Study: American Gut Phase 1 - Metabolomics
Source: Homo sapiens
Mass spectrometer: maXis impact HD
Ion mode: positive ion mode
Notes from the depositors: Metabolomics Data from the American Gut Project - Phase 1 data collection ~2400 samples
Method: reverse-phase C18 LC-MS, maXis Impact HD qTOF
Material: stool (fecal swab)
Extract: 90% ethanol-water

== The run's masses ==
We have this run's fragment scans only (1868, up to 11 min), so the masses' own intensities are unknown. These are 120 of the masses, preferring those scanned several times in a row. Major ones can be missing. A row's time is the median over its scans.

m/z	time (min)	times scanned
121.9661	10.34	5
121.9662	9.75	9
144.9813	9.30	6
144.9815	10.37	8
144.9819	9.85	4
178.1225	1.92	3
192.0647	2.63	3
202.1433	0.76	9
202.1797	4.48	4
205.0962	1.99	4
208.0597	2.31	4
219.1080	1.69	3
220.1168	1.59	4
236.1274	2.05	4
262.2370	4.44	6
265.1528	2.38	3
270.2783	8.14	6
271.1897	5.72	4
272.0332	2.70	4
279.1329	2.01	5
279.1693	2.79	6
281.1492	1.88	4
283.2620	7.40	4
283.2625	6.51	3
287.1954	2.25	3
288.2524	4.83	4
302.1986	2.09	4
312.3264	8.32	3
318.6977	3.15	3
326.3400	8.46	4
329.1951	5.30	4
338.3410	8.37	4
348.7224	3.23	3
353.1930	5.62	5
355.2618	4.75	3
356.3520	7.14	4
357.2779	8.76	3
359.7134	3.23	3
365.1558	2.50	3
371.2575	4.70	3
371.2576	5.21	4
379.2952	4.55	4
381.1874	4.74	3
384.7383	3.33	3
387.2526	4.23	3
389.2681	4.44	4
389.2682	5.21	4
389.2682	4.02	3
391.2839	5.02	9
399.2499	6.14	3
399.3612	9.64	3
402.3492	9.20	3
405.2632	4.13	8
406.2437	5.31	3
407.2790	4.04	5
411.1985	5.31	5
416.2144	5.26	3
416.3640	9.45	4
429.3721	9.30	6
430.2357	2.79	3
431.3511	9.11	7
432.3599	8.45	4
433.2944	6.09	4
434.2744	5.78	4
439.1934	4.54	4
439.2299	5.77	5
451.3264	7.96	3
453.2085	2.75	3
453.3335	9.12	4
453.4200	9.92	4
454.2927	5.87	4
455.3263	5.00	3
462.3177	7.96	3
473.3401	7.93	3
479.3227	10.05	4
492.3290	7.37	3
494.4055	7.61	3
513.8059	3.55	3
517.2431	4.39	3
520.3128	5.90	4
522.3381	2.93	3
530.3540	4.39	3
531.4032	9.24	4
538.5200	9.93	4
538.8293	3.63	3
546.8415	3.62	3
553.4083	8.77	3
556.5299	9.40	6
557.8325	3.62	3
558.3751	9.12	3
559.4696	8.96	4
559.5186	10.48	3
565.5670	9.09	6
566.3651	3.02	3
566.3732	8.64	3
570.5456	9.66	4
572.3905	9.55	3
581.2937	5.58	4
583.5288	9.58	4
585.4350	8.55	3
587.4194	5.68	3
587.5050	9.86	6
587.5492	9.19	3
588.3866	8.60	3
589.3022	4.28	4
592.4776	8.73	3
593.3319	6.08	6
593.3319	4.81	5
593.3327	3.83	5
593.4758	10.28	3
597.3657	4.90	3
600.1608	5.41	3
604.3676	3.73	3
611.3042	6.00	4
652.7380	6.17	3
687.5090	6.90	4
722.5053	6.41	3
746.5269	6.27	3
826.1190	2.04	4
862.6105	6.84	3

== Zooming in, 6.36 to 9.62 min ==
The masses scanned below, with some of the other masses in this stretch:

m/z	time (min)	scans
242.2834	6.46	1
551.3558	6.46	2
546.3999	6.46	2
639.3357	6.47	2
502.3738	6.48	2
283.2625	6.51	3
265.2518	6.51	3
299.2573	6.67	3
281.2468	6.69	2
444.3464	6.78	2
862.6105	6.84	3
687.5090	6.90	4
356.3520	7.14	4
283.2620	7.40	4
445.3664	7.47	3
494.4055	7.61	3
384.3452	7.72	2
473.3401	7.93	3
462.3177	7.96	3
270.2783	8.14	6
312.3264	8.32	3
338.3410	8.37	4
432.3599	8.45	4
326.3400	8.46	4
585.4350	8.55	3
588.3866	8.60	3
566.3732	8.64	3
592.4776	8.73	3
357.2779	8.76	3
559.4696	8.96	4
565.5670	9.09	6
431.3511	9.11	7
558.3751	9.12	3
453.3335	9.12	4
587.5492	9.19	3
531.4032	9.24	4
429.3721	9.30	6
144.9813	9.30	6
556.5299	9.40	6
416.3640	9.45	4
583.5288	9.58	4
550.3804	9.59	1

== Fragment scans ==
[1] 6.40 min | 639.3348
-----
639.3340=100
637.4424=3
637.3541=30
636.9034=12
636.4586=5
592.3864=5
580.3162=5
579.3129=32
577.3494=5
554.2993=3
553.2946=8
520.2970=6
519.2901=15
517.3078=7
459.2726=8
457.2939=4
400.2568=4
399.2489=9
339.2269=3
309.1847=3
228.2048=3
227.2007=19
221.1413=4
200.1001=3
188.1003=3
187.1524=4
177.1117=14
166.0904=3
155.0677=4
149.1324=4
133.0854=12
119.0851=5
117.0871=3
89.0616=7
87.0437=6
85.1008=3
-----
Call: Best ion formula, uncertain: C31H52NaO12+. This scan alone may not settle the call. Estimated probability 0.77.
Peaks:
m/z 85.1008 C6H13+
m/z 87.0437 C4H7O2+
m/z 119.0851 C9H11+
m/z 133.0854 C6H13O3+
m/z 149.1324 C11H17+
m/z 155.0677 C6H12NaO3+
m/z 177.1117 C8H17O4+
m/z 227.2007 C14H27O2+
m/z 309.1847 C21H25O2+
m/z 339.2269 C21H32NaO2+
m/z 399.2489 C23H36NaO4+
m/z 400.2568 C23H37NaO4+•
m/z 457.2939 C28H41O5+
m/z 459.2726 C25H40NaO6+
m/z 519.2901 C27H44NaO8+
m/z 520.2970 C27H45NaO8+•
m/z 553.2946 C27H46NaO10+ (C4H6O2 lost)
m/z 579.3129 C29H48NaO10+ (C2H4O2 lost)
m/z 639.3340 C31H52NaO12+ (precursor)

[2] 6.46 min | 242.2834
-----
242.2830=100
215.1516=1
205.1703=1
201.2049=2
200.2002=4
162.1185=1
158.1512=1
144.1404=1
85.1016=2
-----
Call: The ion is C16H36N+.

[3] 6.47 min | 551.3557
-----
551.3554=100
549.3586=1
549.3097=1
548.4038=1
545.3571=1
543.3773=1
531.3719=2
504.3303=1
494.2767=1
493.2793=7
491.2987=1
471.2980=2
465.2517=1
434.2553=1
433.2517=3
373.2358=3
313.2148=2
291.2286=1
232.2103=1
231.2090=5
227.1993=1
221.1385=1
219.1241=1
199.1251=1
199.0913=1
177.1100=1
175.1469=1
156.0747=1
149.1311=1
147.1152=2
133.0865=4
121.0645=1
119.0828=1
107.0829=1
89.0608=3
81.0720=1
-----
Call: Best ion formula, uncertain: C29H52NaO8+. This ion alone may not settle the call.

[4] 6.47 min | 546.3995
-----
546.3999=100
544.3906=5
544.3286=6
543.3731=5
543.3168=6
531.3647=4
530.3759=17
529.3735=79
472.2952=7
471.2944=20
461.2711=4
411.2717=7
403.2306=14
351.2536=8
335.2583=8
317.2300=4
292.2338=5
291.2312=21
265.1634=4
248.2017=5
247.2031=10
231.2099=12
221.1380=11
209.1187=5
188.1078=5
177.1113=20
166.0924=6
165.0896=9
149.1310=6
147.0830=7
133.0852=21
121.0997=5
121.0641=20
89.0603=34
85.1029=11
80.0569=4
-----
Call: C29H56NO8+; most likely C29H52O8 as [M+NH4]+. No structure assigned. Estimated probability 0.86.
Peaks:
m/z 121.0641 C8H9O+
m/z 165.0896 C10H13O2+
m/z 231.2099 C17H27+
m/z 265.1634 C12H25O6+
m/z 291.2312 C19H31O2+
m/z 317.2300 C17H33O5+
m/z 403.2306 C20H35O8+
m/z 529.3735 C29H53O8+ (NH3 lost)
m/z 546.3999 C29H56NO8+ (precursor)
Structure candidates for C29H52O8 [M+NH4]+, most likely first:
CCCCCCC(C)(C)c1ccc(OCCOCCOCCOCCOCCOCCOCCO)cc1 (0.21)
CCCCCCCCCc1ccc(OCCOCCOCCOCCOCCOCCOCCO)cc1 (0.12)
other (0.67)

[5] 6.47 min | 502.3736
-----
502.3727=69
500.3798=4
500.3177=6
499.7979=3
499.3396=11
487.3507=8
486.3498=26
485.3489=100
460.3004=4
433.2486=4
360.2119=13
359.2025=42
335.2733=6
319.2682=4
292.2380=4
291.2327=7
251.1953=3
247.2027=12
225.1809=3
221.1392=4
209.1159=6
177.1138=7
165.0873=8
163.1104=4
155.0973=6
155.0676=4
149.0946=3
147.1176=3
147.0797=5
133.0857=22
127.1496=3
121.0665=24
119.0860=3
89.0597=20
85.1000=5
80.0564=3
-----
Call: The ion is C27H52NO7+. This scan alone may not settle the call.

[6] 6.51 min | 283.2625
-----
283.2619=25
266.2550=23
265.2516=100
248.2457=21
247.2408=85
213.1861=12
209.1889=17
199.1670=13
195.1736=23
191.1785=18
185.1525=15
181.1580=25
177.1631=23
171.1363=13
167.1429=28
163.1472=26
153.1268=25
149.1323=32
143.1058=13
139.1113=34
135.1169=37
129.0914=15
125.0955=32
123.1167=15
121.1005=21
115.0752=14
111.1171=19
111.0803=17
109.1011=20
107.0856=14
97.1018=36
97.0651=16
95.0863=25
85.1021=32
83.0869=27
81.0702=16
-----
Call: The ion is C18H35O2+. Estimated probability 1.00.
Peaks:
m/z 81.0702 C6H9+
m/z 97.0651 C6H9O+
m/z 97.1018 C7H13+
m/z 107.0856 C8H11+
m/z 109.1011 C8H13+
m/z 111.0803 C7H11O+
m/z 111.1171 C8H15+
m/z 115.0752 C6H11O2+
m/z 121.1005 C9H13+
m/z 123.1167 C9H15+
m/z 125.0955 C8H13O+
m/z 129.0914 C7H13O2+
m/z 135.1169 C10H15+
m/z 139.1113 C9H15O+
m/z 143.1058 C8H15O2+
m/z 149.1323 C11H17+
m/z 153.1268 C10H17O+
m/z 167.1429 C11H19O+
m/z 181.1580 C12H21O+
m/z 185.1525 C11H21O2+ (C7H14 lost)
m/z 195.1736 C13H23O+ (C5H12O lost)
m/z 209.1889 C14H25O+ (C4H10O lost)
m/z 247.2408 C18H31+ (2 H2O lost)
m/z 265.2516 C18H33O+ (H2O lost)
m/z 283.2619 C18H35O2+ (precursor)

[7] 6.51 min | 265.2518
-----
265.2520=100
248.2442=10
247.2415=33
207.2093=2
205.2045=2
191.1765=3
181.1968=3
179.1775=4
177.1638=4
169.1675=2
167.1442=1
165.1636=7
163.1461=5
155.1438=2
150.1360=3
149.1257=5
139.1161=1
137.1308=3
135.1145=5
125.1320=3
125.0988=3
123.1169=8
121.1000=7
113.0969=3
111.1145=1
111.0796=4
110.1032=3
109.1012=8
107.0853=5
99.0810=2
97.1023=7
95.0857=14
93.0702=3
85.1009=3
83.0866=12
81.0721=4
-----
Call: The ion is C18H33O+. Estimated probability 1.00. Likely class: Fatty Acyls.
Peaks:
m/z 85.1009 C6H13+
m/z 93.0702 C7H9+
m/z 95.0857 C7H11+
m/z 99.0810 C6H11O+
m/z 107.0853 C8H11+
m/z 109.1012 C8H13+
m/z 111.0796 C7H11O+
m/z 121.1000 C9H13+
m/z 123.1169 C9H15+
m/z 125.1320 C9H17+
m/z 165.1636 C12H21+
m/z 177.1638 C13H21+ (C5H12O lost)
m/z 207.2093 C15H27+ (C3H6O lost)
m/z 247.2415 C18H31+ (H2O lost)
m/z 265.2520 C18H33O+ (precursor)

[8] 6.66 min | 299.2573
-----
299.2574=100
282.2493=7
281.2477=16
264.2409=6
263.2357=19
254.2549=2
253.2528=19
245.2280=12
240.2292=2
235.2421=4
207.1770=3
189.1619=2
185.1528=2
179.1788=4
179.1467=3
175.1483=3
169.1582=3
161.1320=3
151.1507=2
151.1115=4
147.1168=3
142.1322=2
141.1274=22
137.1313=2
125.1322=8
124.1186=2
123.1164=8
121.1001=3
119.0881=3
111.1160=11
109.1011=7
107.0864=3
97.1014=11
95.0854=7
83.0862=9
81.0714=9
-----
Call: The ion is C18H35O3+. Estimated probability 1.00. Likely class: Fatty Acyls.
Peaks:
m/z 83.0862 C6H11+
m/z 95.0854 C7H11+
m/z 97.1014 C7H13+
m/z 109.1011 C8H13+
m/z 111.1160 C8H15+
m/z 121.1001 C9H13+
m/z 123.1164 C9H15+
m/z 125.1322 C9H17+
m/z 137.1313 C10H17+
m/z 141.1274 C9H17O+
m/z 147.1168 C11H15+
m/z 151.1115 C10H15O+
m/z 161.1320 C12H17+
m/z 169.1582 C11H21O+
m/z 179.1788 C13H23+
m/z 185.1528 C11H21O2+
m/z 235.2421 C17H31+ (CH2O2 + H2O lost)
m/z 253.2528 C17H33O+ (CH2O2 lost)
m/z 263.2357 C18H31O+ (2 H2O lost)
m/z 281.2477 C18H33O2+ (H2O lost)
m/z 299.2574 C18H35O3+ (precursor)

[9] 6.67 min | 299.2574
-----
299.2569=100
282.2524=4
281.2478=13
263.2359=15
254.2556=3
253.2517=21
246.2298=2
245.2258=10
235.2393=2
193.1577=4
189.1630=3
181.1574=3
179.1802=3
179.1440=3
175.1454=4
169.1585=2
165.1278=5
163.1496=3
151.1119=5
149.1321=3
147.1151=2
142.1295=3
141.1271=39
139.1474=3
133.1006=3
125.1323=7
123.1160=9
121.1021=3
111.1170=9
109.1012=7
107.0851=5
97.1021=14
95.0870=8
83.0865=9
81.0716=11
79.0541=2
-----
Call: The ion is C18H35O3+. Estimated probability 1.00. Likely class: Fatty Acyls.
Peaks:
m/z 79.0541 C6H7+
m/z 107.0851 C8H11+
m/z 109.1012 C8H13+
m/z 111.1170 C8H15+
m/z 123.1160 C9H15+
m/z 125.1323 C9H17+
m/z 133.1006 C10H13+
m/z 139.1474 C10H19+
m/z 141.1271 C9H17O+
m/z 149.1321 C11H17+
m/z 151.1119 C10H15O+
m/z 169.1585 C11H21O+
m/z 181.1574 C12H21O+
m/z 245.2258 C18H29+ (3 H2O lost)
m/z 253.2517 C17H33O+ (CH2O2 lost)
m/z 263.2359 C18H31O+ (2 H2O lost)
m/z 281.2478 C18H33O2+ (H2O lost)
m/z 299.2569 C18H35O3+ (precursor)

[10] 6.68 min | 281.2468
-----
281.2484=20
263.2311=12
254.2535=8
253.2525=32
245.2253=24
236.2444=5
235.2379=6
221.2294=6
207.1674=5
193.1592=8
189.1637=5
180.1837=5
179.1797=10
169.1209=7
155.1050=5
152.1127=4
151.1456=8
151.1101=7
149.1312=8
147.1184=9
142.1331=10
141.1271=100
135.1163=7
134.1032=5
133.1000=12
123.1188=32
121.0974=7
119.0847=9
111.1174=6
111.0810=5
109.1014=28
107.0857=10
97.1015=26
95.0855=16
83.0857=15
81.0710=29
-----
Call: The ion is C18H33O2+. Estimated probability 1.00.
Peaks:
m/z 83.0857 C6H11+
m/z 95.0855 C7H11+
m/z 97.1015 C7H13+
m/z 107.0857 C8H11+
m/z 109.1014 C8H13+
m/z 111.0810 C7H11O+
m/z 111.1174 C8H15+
m/z 119.0847 C9H11+
m/z 133.1000 C10H13+
m/z 135.1163 C10H15+
m/z 141.1271 C9H17O+
m/z 149.1312 C11H17+
m/z 169.1209 C10H17O2+
m/z 179.1797 C13H23+
m/z 245.2253 C18H29+ (2 H2O lost)
m/z 253.2525 C17H33O+ (CO lost)
m/z 281.2484 C18H33O2+ (precursor)

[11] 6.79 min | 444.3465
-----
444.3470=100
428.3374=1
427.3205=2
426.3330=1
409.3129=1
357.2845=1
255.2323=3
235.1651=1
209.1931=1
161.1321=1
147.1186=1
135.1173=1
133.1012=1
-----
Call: The ion is C28H46NO3+. Estimated probability 0.99.
Peaks:
m/z 133.1012 C10H13+
m/z 135.1173 C10H15+
m/z 161.1321 C12H17+
m/z 255.2323 C16H31O2+
m/z 426.3330 C28H44NO2+ (H2O lost)
m/z 427.3205 C28H43O3+ (NH3 lost)
m/z 444.3470 C28H46NO3+ (precursor)
Structure candidates, most likely first:
CC(CCC(=O)N(C)OC1CC1)C1CCC2C3CC=C4CC(O)CCC4(C)C3CCC12C as [M+H]+ (0.09)
COC(=O)C12CCC(C)(C)CC1C1=CCC3C4(C)CCC(=O)C4CCC3(C)C1(C)CC2 as [M+NH4]+ (0.07)
CC(C)C1C=CC(C)(C2CCC3C4CC=C5CC(O)CCC5(C)C4CCC32C)OC1=O as [M+NH4]+ (0.06)
other (0.78)

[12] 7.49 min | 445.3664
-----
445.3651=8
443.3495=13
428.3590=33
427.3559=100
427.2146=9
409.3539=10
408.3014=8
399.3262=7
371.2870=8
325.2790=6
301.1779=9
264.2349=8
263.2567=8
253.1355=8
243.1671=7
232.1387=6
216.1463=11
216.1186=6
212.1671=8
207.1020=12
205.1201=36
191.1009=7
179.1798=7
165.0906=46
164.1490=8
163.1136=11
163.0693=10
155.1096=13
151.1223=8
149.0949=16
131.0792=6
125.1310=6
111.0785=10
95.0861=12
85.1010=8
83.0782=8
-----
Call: The ion is C29H49O3+. Estimated probability 0.98.
Peaks:
m/z 85.1010 C6H13+
m/z 95.0861 C7H11+
m/z 149.0949 C10H13O+
m/z 165.0906 C10H13O2+
m/z 179.1798 C13H23+
m/z 207.1020 C12H15O3+
m/z 399.3262 C27H43O2+ (C2H6O lost)
m/z 427.3559 C29H47O2+ (H2O lost)
m/z 445.3651 C29H49O3+ (precursor)

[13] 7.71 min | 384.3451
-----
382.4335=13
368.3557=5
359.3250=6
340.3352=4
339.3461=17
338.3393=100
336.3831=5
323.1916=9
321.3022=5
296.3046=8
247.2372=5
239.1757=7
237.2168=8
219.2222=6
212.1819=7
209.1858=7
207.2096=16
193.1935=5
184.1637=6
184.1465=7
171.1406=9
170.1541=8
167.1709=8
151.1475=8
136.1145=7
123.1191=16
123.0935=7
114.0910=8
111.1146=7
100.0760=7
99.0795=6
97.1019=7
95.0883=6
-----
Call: The ion is C23H46NO3+. Estimated probability 0.92.
Peaks:
m/z 99.0795 C6H11O+
m/z 100.0760 C5H10NO+
m/z 114.0910 C6H12NO+
m/z 151.1475 C11H19+
m/z 170.1541 C10H20NO+
m/z 193.1935 C14H25+
m/z 207.2096 C15H27+
m/z 338.3393 C22H44NO+ (CH2O2 lost)

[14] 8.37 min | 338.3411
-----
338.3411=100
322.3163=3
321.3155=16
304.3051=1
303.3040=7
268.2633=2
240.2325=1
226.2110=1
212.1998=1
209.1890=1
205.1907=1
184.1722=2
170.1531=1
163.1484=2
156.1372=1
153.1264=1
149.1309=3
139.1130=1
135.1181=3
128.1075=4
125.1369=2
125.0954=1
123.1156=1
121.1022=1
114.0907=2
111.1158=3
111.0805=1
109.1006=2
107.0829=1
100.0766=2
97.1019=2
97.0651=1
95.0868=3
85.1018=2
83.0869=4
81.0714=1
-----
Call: C22H44NO+; most likely C22H43NO as [M+H]+. No structure assigned. Estimated probability 0.97. Likely class: Fatty Acyls.
Peaks:
m/z 85.1018 C6H13+
m/z 97.0651 C6H9O+
m/z 97.1019 C7H13+
m/z 109.1006 C8H13+
m/z 111.0805 C7H11O+
m/z 111.1158 C8H15+
m/z 114.0907 C6H12NO+
m/z 123.1156 C9H15+
m/z 125.0954 C8H13O+
m/z 128.1075 C7H14NO+
m/z 153.1264 C10H17O+
m/z 156.1372 C9H18NO+
m/z 163.1484 C12H19+
m/z 170.1531 C10H20NO+
m/z 209.1890 C14H25O+
m/z 212.1998 C13H26NO+
m/z 240.2325 C15H30NO+ (C7H14 lost)
m/z 268.2633 C17H34NO+ (C5H10 lost)
m/z 303.3040 C22H39+ (H2O + NH3 lost)
m/z 321.3155 C22H41O+ (NH3 lost)
m/z 338.3411 C22H44NO+ (precursor)

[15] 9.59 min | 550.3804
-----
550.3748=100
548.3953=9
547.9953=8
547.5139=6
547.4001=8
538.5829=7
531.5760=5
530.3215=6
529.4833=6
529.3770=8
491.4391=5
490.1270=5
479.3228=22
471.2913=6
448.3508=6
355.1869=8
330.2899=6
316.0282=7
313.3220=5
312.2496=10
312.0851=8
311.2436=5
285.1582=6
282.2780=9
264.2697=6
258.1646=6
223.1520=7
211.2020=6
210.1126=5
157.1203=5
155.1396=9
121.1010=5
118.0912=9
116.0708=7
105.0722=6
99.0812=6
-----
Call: Low-mass fragments fit 121.1010 C9H13+, 116.0708 C5H10NO2+.

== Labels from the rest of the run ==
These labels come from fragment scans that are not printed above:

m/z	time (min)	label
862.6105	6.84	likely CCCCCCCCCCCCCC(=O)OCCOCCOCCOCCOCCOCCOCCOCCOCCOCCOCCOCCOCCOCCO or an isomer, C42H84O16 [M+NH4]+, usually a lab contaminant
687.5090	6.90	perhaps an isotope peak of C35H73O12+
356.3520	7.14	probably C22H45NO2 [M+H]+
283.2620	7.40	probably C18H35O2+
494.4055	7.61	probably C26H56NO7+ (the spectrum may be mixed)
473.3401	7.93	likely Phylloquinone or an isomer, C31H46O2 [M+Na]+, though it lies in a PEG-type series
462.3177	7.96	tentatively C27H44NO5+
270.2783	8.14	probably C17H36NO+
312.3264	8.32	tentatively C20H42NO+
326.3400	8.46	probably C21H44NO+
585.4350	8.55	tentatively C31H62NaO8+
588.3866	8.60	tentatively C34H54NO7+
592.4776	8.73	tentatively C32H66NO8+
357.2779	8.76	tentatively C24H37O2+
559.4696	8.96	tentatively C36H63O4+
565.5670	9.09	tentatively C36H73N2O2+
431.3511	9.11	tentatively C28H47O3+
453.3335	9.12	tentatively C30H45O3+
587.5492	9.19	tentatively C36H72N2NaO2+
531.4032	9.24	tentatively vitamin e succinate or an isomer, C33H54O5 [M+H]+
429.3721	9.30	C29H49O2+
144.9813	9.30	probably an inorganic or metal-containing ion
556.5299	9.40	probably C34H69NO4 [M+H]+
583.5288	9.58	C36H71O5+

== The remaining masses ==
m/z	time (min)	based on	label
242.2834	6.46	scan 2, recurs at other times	probably C16H36N+ (perhaps background, or a peak's tail)
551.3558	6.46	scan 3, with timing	probably [M+Na]+ of the molecule that gives 546.3999 (C29H52O8), in a PEG-type series, so probably a contaminant
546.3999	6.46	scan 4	probably C29H52O8 [M+NH4]+, in a PEG-type series, so probably a contaminant
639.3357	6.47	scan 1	tentatively C31H52NaO12+
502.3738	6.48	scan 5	probably C27H52NO7+, in a PEG-type series, so probably a contaminant
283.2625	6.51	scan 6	C18H35O2+
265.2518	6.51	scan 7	C18H33O+
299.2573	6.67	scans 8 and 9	C18H35O3+
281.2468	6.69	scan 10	C18H33O2+
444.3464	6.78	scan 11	C28H46NO3+
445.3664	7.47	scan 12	C29H49O3+
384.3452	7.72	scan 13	C23H46NO3+
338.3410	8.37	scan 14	probably C22H43NO [M+H]+
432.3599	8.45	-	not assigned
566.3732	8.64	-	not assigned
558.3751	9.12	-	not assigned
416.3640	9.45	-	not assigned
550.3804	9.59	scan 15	not assigned

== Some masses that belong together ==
- At 6.46 min, 2 masses probably come from one molecule, C29H52O8, in a PEG-type series, so probably a contaminant: 546.3999 [M+NH4]+ and 551.3558 [M+Na]+.